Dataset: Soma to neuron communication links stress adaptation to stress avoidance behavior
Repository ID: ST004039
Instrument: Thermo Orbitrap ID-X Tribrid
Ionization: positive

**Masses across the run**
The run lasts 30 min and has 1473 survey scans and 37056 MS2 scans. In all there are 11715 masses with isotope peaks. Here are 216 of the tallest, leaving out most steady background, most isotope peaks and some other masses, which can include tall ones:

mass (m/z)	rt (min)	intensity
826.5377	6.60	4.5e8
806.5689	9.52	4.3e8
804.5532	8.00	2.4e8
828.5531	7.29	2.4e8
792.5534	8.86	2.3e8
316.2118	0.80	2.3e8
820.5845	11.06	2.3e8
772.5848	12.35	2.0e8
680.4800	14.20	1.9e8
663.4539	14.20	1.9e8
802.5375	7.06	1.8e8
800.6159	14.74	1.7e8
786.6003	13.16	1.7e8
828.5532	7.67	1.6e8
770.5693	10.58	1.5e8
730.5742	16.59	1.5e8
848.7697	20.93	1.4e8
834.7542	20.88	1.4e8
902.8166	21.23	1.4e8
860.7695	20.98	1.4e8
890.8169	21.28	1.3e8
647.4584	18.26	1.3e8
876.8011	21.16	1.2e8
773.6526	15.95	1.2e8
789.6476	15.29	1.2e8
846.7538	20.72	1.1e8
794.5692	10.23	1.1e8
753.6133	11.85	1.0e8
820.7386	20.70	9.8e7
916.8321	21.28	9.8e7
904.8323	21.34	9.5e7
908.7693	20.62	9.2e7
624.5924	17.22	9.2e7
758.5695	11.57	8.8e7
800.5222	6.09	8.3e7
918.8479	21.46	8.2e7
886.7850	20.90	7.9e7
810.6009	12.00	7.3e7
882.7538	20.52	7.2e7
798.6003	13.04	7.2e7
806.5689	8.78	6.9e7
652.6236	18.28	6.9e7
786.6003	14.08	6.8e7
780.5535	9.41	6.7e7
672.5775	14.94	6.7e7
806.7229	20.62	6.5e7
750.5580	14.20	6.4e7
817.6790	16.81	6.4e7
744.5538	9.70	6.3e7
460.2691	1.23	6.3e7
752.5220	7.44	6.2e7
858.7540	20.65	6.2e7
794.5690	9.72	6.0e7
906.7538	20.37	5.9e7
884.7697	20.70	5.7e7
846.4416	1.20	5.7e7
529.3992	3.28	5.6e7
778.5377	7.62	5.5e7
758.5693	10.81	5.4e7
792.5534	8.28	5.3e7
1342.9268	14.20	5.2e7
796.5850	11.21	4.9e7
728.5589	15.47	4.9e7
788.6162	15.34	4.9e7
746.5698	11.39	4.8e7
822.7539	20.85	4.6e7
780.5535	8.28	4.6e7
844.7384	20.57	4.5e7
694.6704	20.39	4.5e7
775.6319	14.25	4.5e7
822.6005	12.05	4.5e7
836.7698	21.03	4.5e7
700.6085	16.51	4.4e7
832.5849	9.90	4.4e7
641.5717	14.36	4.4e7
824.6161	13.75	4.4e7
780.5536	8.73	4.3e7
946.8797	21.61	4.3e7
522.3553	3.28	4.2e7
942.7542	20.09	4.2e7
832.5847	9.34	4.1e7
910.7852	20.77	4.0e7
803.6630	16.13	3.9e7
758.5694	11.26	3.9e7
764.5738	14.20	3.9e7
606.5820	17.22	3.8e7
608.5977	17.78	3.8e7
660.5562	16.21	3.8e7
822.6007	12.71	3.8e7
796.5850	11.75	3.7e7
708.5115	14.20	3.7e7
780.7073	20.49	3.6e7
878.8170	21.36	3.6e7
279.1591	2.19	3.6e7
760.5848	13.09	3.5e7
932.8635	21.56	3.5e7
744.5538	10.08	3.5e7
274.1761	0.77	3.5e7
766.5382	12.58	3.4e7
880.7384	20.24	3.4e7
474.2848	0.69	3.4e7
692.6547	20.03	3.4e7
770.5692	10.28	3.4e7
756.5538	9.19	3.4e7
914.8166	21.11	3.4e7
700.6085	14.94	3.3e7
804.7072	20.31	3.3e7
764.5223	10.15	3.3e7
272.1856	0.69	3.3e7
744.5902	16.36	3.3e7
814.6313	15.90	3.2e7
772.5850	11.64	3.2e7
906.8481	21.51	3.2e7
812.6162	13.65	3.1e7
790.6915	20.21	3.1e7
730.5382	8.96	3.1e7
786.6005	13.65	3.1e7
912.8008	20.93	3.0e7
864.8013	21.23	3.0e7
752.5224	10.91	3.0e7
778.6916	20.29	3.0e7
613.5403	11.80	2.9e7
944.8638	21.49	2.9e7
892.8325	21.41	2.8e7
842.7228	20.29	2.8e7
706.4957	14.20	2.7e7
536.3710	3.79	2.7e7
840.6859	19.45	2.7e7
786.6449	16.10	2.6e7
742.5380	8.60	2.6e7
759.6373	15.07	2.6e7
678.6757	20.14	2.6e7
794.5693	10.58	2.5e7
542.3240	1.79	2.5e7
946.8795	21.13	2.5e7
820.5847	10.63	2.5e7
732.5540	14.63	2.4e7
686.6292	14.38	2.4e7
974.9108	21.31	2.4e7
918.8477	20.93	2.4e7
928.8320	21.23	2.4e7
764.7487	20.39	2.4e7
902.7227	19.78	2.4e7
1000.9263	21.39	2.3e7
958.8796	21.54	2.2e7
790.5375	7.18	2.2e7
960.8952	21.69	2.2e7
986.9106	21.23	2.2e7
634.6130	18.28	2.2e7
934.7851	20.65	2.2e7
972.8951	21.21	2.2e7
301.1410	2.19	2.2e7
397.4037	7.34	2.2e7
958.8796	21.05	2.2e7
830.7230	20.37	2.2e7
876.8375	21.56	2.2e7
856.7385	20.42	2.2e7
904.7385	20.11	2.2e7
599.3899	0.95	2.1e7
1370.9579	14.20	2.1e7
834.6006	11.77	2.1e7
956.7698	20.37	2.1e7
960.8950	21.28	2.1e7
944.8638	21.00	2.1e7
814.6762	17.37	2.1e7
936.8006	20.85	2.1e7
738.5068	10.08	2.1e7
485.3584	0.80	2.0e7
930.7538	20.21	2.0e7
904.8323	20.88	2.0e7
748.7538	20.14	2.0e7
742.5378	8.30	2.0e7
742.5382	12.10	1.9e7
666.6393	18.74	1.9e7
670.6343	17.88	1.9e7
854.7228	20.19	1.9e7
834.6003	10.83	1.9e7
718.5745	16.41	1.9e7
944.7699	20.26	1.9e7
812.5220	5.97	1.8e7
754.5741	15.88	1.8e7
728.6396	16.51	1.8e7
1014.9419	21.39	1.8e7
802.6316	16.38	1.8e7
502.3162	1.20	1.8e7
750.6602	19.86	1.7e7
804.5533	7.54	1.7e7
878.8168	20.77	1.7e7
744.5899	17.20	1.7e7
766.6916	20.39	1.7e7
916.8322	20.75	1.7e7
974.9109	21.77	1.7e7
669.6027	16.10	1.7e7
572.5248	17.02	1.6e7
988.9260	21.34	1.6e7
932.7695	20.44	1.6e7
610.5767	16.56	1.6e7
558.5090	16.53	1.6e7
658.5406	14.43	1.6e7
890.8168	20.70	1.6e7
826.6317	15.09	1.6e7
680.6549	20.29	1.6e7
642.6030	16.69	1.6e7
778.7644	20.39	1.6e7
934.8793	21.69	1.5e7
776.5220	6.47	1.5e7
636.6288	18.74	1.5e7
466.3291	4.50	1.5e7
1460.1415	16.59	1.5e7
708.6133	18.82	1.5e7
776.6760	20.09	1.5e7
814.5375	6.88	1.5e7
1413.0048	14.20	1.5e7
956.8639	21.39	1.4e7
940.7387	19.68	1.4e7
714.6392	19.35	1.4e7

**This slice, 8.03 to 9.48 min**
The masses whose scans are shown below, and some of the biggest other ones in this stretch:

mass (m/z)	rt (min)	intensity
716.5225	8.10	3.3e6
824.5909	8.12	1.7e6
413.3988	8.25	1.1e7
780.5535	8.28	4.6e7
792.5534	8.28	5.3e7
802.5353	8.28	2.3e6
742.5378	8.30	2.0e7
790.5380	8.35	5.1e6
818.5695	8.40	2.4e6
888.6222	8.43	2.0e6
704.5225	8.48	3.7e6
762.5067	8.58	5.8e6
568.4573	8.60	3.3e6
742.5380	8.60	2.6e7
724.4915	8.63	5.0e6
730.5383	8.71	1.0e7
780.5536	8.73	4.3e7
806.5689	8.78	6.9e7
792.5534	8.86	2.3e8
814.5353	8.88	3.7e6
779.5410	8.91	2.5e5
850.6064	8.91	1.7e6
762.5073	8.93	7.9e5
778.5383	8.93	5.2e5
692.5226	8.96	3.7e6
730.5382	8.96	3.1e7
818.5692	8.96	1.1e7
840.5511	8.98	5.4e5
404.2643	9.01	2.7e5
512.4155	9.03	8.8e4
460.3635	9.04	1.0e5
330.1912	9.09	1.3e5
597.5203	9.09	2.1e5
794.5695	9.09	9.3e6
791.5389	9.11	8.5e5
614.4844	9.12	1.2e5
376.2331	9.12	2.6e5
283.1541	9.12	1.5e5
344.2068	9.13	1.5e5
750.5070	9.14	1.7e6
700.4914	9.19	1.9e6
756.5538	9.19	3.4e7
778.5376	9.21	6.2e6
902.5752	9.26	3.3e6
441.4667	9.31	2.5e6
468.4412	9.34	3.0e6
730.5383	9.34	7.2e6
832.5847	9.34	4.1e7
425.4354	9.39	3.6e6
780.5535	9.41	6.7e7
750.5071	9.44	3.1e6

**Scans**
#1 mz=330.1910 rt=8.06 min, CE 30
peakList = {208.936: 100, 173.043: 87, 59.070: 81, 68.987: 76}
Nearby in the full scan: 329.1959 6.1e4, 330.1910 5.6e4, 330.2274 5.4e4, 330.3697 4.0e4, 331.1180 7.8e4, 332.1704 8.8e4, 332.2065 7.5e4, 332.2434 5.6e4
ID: Best ion formula, uncertain: C16H28NO6+. A better scan would help confirm this. Much of the strong signal is not assigned to this ion. The spectrum may be mixed.

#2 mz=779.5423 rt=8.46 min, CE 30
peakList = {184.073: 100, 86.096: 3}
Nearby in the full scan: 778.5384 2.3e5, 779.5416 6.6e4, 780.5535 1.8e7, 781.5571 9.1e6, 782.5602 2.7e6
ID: Probably PC 36:6, C44H76NO8P, as [M+H]+. What was isolated is the M+1 isotope of that ion.

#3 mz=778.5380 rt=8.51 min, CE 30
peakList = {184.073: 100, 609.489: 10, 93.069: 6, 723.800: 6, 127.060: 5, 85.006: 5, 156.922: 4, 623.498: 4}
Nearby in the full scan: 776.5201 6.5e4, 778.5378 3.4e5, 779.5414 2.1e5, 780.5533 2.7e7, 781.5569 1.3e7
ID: [M+H]+ of PC 36:6, C44H76NO8P (rule-based lipid annotation).
Peak formulas, by exact mass:
  609.489 C43H63NO+•
  184.073 C5H15NO4P+
  93.069 C7H9+

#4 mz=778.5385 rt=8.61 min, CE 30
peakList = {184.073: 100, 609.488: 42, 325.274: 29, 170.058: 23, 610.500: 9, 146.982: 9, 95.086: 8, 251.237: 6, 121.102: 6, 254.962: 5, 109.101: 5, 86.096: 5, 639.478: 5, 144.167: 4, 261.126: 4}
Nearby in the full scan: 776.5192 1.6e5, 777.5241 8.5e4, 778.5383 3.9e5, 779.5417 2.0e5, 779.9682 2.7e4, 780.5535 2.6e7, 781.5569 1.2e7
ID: Best ion formula, uncertain: C44H77NO8P+.
Peak formulas, by exact mass:
  609.488 C40H65O4+
  325.274 C20H37O3+
  261.126 C19H17O+
  251.237 C17H31O+
  184.073 C5H15NO4P+
  170.058 C4H13NO4P+
  121.102 C9H13+
  109.101 C8H13+
  95.086 C7H11+
  86.096 C5H12N+

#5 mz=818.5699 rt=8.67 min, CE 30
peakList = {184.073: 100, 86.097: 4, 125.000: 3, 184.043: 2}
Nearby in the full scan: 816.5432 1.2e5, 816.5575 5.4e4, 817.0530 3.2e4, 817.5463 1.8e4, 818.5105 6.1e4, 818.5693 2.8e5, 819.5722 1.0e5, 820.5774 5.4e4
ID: The ion is C47H81NO8P+.
Peak formulas, by exact mass:
  184.073 C5H15NO4P+
  86.097 C5H12N+

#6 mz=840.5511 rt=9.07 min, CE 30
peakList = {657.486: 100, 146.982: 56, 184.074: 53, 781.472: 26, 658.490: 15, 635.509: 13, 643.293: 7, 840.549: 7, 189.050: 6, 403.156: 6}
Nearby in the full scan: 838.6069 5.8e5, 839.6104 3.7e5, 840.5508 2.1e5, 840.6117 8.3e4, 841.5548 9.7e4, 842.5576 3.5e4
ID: Best ion formula, uncertain: C47H80NNaO8P+. Likely class: Glycerophospholipids.
Peak formulas, by exact mass:
  840.549 C47H80NNaO8P+ (precursor)
  146.982 C2H5NaO4P+

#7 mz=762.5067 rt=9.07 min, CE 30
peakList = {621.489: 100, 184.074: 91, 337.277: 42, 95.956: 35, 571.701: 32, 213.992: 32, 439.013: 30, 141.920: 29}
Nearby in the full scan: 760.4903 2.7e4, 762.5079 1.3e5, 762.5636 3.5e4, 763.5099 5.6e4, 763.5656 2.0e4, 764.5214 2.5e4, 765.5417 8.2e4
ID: Best ion formula, uncertain: C43H73NO8P+. A better scan would help confirm this.

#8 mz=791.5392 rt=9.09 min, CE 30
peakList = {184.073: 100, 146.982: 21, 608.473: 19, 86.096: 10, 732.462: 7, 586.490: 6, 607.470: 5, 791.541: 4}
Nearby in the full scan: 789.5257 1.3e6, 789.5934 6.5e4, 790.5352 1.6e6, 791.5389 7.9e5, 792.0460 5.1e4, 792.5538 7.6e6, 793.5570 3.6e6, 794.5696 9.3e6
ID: Best ion formula, uncertain: C43H78NNaO8P+. Likely class: Glycerophospholipids. What was isolated is the M+1 isotope of that ion.

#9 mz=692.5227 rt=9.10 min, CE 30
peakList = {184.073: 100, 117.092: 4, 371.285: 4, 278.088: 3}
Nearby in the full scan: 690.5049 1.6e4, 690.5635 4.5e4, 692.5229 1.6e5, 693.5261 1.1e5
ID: Probably PC 29:0, C37H74NO8P, as [M+H]+.
Peak formulas, by exact mass:
  184.073 C5H15NO4P+

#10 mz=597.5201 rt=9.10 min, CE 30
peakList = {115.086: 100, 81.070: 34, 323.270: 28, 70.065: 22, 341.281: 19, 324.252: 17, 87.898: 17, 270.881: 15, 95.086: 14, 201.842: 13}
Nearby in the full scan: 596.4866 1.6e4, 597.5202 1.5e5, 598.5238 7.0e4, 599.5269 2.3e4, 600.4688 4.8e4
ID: Ion C35H69N2O5+, likely [M+H]+ of C35H68N2O5; structure open. Likely class: Carboxylic acids and derivatives.
Peak formulas, by exact mass:
  324.252 C19H34NO3+
  115.086 C5H11N2O+
  95.086 C7H11+
  81.070 C6H9+
  70.065 C4H8N+
Structure candidates for C35H68N2O5 [M+H]+, most likely first:
  CCCCCCCCCCCCCCCC(=O)OC(CCCCCC)CCCCCCC(=O)NC(CCCN)C(=O)O, p=0.39
  5-amino-2-(7-icosanoyloxydecanoylamino)pentanoic acid, CCCCCCCCCCCCCCCCCCCC(=O)OC(CCC)CCCCCC(=O)NC(CCCN)C(=O)O, p=0.08
  5-amino-2-(9-decanoyloxyicosanoylamino)pentanoic acid, CCCCCCCCCCCC(CCCCCCCC(=O)NC(CCCN)C(=O)O)OC(=O)CCCCCCCCC, p=0.05
  5-amino-2-(9-undecanoyloxynonadecanoylamino)pentanoic acid, CCCCCCCCCCC(=O)OC(CCCCCCCCCC)CCCCCCCC(=O)NC(CCCN)C(=O)O, p=0.04
  CCCCCCCCCCCCC(=O)OC(CCCCCCCC)CCCCCCCC(=O)NC(CCCN)C(=O)O, p=0.03
  something else, p=0.41

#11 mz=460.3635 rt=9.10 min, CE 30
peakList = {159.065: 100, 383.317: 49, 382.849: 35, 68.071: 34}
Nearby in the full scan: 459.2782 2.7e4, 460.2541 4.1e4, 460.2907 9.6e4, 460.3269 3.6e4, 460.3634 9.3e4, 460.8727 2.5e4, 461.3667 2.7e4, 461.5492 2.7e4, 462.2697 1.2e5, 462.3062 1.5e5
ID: Best ion formula, uncertain: C25H50NO6+. The spectrum may be mixed.

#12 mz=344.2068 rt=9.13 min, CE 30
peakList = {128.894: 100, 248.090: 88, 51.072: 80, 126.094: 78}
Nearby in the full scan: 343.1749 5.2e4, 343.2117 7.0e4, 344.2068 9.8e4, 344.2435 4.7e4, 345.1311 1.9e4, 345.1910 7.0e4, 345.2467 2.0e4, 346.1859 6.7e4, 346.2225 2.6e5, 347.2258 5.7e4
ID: Best ion formula, uncertain: C17H30NO6+. This ion alone may not settle the call. Much of the strong signal is not assigned to this ion.

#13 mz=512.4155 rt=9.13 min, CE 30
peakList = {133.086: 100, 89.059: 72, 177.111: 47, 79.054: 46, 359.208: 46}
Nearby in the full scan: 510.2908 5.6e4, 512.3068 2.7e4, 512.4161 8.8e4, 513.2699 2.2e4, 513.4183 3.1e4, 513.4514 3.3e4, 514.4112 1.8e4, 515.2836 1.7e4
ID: Best ion formula, uncertain: C26H58NO8+.
Peak formulas, by exact mass:
  177.111 C8H17O4+
  133.086 C6H13O3+
  89.059 C4H9O2+
  79.054 C6H7+
Structure candidates for C26H54O8 [M+NH4]+, most likely first:
  Dodecylheptaglycol, CCCCCCCCCCCCOCCOCCOCCOCCOCCOCCOCCO, p=0.26
  something else, p=0.74

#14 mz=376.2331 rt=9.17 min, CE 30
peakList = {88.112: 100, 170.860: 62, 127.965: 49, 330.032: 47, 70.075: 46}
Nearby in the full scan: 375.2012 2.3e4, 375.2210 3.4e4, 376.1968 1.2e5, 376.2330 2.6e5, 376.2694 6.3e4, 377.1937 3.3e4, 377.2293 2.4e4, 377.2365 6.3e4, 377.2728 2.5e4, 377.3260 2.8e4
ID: Best ion formula, uncertain: C18H34NO7+. A better scan would help confirm this. Much of the strong signal is not assigned to this ion.

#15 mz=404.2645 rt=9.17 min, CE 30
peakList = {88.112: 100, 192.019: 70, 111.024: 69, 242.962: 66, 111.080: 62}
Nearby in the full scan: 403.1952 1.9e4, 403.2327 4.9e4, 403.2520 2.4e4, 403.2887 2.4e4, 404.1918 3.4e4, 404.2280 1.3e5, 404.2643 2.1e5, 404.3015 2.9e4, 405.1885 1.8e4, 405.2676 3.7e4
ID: Best ion formula, uncertain: C20H38NO7+. A better scan would help confirm this.
Peak formulas, by exact mass:
  111.080 C7H11O+
  88.112 C5H14N+

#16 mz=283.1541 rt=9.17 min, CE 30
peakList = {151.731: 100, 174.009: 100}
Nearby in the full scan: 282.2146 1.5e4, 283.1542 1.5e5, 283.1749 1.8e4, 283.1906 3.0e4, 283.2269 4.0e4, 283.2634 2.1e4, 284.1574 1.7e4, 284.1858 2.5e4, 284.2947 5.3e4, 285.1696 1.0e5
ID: Best ion formula, uncertain: C15H23O5+. This ion alone may not settle the call. Much of the strong signal is not assigned to this ion.

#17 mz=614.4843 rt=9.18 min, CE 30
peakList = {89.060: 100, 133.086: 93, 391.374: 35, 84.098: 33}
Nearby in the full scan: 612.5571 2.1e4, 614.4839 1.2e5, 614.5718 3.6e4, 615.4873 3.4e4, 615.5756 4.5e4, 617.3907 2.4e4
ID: [M+NH4]+ of C31H64O10; a weak lead is CCCCCCCCCCCCCOCCOCCOCCOCCOCCOCCOCCOCCOCCO or something close to it. A better scan would help confirm this.
Peak formulas, by exact mass:
  133.086 C6H13O3+
  89.060 C4H9O2+
Structure candidates for C31H64O10 [M+NH4]+, most likely first:
  CCCCCCCCCCCCCOCCOCCOCCOCCOCCOCCOCCOCCOCCO, p=0.20
  something else, p=0.80

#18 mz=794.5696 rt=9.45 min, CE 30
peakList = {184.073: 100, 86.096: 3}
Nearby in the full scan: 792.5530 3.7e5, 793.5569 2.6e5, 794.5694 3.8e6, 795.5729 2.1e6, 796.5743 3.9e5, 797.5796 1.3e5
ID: Ion C45H81NO8P+, likely [M+H]+ of C45H80NO8P; structure open.
Peak formulas, by exact mass:
  184.073 C5H15NO4P+

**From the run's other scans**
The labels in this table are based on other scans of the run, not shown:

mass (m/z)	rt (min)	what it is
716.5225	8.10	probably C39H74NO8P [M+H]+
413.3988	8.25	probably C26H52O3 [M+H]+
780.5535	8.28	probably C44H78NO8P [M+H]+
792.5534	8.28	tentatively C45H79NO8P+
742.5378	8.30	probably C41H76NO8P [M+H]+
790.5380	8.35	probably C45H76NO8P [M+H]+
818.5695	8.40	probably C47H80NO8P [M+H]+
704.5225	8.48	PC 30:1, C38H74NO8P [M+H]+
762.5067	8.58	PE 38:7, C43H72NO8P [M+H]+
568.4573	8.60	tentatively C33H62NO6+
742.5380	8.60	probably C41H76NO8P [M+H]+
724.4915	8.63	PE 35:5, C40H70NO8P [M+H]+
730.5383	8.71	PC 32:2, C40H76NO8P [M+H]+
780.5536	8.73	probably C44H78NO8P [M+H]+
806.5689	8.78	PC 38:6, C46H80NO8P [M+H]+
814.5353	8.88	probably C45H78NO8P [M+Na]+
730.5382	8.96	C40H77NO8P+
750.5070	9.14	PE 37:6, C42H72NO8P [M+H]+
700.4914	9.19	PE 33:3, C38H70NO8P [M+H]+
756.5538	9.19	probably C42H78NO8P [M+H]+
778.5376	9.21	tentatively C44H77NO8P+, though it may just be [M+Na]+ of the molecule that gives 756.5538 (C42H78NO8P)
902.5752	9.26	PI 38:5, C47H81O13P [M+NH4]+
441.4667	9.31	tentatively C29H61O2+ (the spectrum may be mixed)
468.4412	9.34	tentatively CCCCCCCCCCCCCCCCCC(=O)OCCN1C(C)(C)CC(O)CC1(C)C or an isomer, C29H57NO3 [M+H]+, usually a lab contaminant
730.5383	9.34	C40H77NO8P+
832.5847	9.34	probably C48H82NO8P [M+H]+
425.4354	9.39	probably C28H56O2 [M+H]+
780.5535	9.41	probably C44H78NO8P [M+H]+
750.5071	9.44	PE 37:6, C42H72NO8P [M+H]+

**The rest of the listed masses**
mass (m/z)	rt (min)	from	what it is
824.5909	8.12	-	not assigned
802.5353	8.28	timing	probably [M+Na]+ of the molecule that gives 780.5535 (C44H78NO8P)
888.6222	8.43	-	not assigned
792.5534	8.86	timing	probably [M+H]+ of the molecule that gives 814.5353 (C45H78NO8P)
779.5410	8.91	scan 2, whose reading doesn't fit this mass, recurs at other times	not assigned (perhaps background, or a peak's tail)
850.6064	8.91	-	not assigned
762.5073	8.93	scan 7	tentatively C43H73NO8P+
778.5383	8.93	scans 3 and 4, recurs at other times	PC 36:6, C44H76NO8P [M+H]+ (perhaps background, or a peak's tail)
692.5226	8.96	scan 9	likely PC 29:0, C37H74NO8P [M+H]+
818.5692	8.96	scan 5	C47H81NO8P+
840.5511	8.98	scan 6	tentatively C47H80NNaO8P+
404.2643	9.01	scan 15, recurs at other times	tentatively C20H38NO7+ (perhaps background, or a peak's tail)
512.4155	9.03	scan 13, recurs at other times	tentatively C26H58NO8+ (perhaps background, or a peak's tail)
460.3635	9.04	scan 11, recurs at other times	tentatively C25H50NO6+ (the spectrum may be mixed) (perhaps background, or a peak's tail)
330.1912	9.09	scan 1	tentatively C16H28NO6+ (the spectrum may be mixed)
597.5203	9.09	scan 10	probably C35H68N2O5 [M+H]+
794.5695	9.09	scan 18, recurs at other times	probably C45H80NO8P [M+H]+ (perhaps background, or a peak's tail)
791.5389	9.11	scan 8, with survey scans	probably an isotope peak of 790.5355
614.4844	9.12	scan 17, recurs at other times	tentatively CCCCCCCCCCCCCOCCOCCOCCOCCOCCOCCOCCOCCOCCO or an isomer, C31H64O10 [M+NH4]+, usually a lab contaminant (perhaps background, or a peak's tail)
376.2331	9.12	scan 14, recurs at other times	tentatively C18H34NO7+ (the spectrum may be mixed) (perhaps background, or a peak's tail)
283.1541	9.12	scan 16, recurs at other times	tentatively C15H23O5+ (the spectrum may be mixed) (perhaps background, or a peak's tail)
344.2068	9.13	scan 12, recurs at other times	tentatively C17H30NO6+ (the spectrum may be mixed) (perhaps background, or a peak's tail)

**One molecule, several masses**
- At 8.28 min, 2 masses probably come from one molecule, C44H78NO8P: 780.5535 [M+H]+ and 802.5353 [M+Na]+.
- At 8.88 min, 2 masses probably come from one molecule, C45H78NO8P: 814.5353 [M+Na]+ and 792.5534 [M+H]+.